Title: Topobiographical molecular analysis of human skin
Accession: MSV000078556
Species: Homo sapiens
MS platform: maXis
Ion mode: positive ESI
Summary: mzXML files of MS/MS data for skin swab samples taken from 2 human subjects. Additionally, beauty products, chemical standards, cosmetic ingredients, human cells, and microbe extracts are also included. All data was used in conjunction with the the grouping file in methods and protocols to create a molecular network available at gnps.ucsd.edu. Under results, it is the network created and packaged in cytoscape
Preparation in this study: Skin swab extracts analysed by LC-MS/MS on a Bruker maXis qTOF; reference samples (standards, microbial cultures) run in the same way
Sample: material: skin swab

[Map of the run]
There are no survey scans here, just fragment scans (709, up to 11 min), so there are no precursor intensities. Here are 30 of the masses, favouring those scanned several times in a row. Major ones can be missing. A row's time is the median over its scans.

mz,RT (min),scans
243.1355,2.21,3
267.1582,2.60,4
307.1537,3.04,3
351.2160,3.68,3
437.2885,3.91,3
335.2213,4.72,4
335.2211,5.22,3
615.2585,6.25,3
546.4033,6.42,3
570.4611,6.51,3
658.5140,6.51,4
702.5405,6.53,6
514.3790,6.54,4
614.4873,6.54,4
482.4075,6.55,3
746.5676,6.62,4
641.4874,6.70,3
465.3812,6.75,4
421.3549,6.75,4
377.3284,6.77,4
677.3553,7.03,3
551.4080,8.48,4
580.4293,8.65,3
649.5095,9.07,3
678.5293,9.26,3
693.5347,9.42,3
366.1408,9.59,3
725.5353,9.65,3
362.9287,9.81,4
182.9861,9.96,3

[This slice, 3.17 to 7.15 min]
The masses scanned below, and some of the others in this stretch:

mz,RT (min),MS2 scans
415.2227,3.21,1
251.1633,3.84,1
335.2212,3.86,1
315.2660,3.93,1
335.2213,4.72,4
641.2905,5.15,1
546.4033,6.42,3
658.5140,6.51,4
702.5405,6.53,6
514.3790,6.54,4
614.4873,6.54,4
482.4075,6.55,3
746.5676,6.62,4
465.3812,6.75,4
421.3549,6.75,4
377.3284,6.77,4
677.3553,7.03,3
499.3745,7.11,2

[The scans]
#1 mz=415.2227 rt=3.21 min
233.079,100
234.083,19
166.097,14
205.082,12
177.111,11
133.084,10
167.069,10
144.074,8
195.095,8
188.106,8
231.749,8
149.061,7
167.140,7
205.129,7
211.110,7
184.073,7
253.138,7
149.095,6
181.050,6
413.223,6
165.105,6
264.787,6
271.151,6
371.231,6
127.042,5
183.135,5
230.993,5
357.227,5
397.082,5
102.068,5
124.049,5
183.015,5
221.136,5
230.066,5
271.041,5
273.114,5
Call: Best ion formula, uncertain: C23H31N2O5+. (p = 0.68).
Annotated peaks: 149.095 C10H13O+ | 167.069 C9H11O3+ | 181.050 C9H9O4+ | 183.135 C11H19O2+ | 188.106 C12H14NO+ | 195.095 C6H15N2O5+ | 205.082 C7H13N2O5+ | 211.110 C15H15O+ | 233.079 C13H13O4+ | 271.151 C14H23O5+ | 371.231 C22H31N2O3+ (loss of CO2)

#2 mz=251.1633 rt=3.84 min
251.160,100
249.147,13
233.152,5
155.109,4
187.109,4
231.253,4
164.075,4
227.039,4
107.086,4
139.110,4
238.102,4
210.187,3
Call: Best ion formula, uncertain: C15H23O3+. This scan alone may not settle the call.

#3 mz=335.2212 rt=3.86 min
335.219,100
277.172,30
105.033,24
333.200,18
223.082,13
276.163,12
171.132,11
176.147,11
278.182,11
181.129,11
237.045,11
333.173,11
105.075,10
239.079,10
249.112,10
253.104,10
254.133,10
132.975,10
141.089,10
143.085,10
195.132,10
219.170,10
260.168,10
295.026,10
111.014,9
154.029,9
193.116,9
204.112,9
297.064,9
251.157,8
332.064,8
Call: Best ion formula, uncertain: C20H31O4+. This scan alone may not settle the call.

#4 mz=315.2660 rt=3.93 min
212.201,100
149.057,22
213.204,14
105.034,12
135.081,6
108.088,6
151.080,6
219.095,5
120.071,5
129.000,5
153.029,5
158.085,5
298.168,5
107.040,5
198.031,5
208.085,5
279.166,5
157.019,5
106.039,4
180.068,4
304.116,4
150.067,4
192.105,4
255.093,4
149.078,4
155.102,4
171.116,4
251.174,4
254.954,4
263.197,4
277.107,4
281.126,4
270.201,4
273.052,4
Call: Composition C17H35N2O3+; not identified further. This scan alone may not settle the call. (p = 0.92).
Annotated peaks: 105.034 C7H5O+ | 135.081 C9H11O+ | 212.201 C13H26NO+
Chance of each structure for C17H34N2O3 [M+H]+: 43% 2-[3-(decanoylamino)propyl-dimethylazaniumyl]acetate, CCCCCCCCCC(=O)NCCC[N+](C)(C)CC(=O)[O-] | 57% not listed

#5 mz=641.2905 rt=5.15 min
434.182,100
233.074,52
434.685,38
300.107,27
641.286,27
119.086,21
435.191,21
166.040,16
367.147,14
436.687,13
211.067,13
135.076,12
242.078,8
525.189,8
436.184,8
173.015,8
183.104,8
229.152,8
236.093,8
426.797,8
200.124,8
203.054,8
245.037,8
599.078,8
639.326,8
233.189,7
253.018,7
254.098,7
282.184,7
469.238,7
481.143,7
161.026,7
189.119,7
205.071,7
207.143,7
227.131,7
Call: Composition C30H50KO12+; not identified further. Another ion of the same compound would help confirm this.

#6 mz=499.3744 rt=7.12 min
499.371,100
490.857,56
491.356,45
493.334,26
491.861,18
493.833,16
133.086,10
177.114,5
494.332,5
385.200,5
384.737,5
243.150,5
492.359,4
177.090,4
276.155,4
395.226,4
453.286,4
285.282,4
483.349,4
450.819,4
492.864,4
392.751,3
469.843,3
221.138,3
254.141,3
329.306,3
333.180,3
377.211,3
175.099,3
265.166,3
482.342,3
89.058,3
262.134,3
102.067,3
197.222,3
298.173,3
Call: Best ion formula, uncertain: C27H51N2O6+. This spectrum alone may not be enough to confirm it. Some main peaks are unassigned, so the spectrum may be mixed.

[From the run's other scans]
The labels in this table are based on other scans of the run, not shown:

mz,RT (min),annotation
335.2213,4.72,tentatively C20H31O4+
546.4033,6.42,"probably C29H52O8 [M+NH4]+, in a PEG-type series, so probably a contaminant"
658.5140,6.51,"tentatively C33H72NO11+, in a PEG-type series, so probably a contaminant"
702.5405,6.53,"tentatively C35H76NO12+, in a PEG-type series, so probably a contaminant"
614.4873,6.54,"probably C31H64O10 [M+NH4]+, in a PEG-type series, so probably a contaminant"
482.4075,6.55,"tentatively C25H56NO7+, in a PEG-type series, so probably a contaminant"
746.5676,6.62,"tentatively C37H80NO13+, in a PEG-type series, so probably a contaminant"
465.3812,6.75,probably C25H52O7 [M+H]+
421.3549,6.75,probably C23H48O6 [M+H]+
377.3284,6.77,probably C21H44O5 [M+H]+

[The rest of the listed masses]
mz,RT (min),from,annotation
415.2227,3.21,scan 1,tentatively C23H31N2O5+
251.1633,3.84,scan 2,tentatively C15H23O3+
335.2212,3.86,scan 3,tentatively C20H31O4+
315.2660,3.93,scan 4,probably C17H35N2O3+
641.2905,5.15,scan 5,probably C30H50KO12+
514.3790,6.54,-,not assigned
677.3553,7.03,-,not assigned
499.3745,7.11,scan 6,tentatively C27H51N2O6+ (the spectrum may be mixed)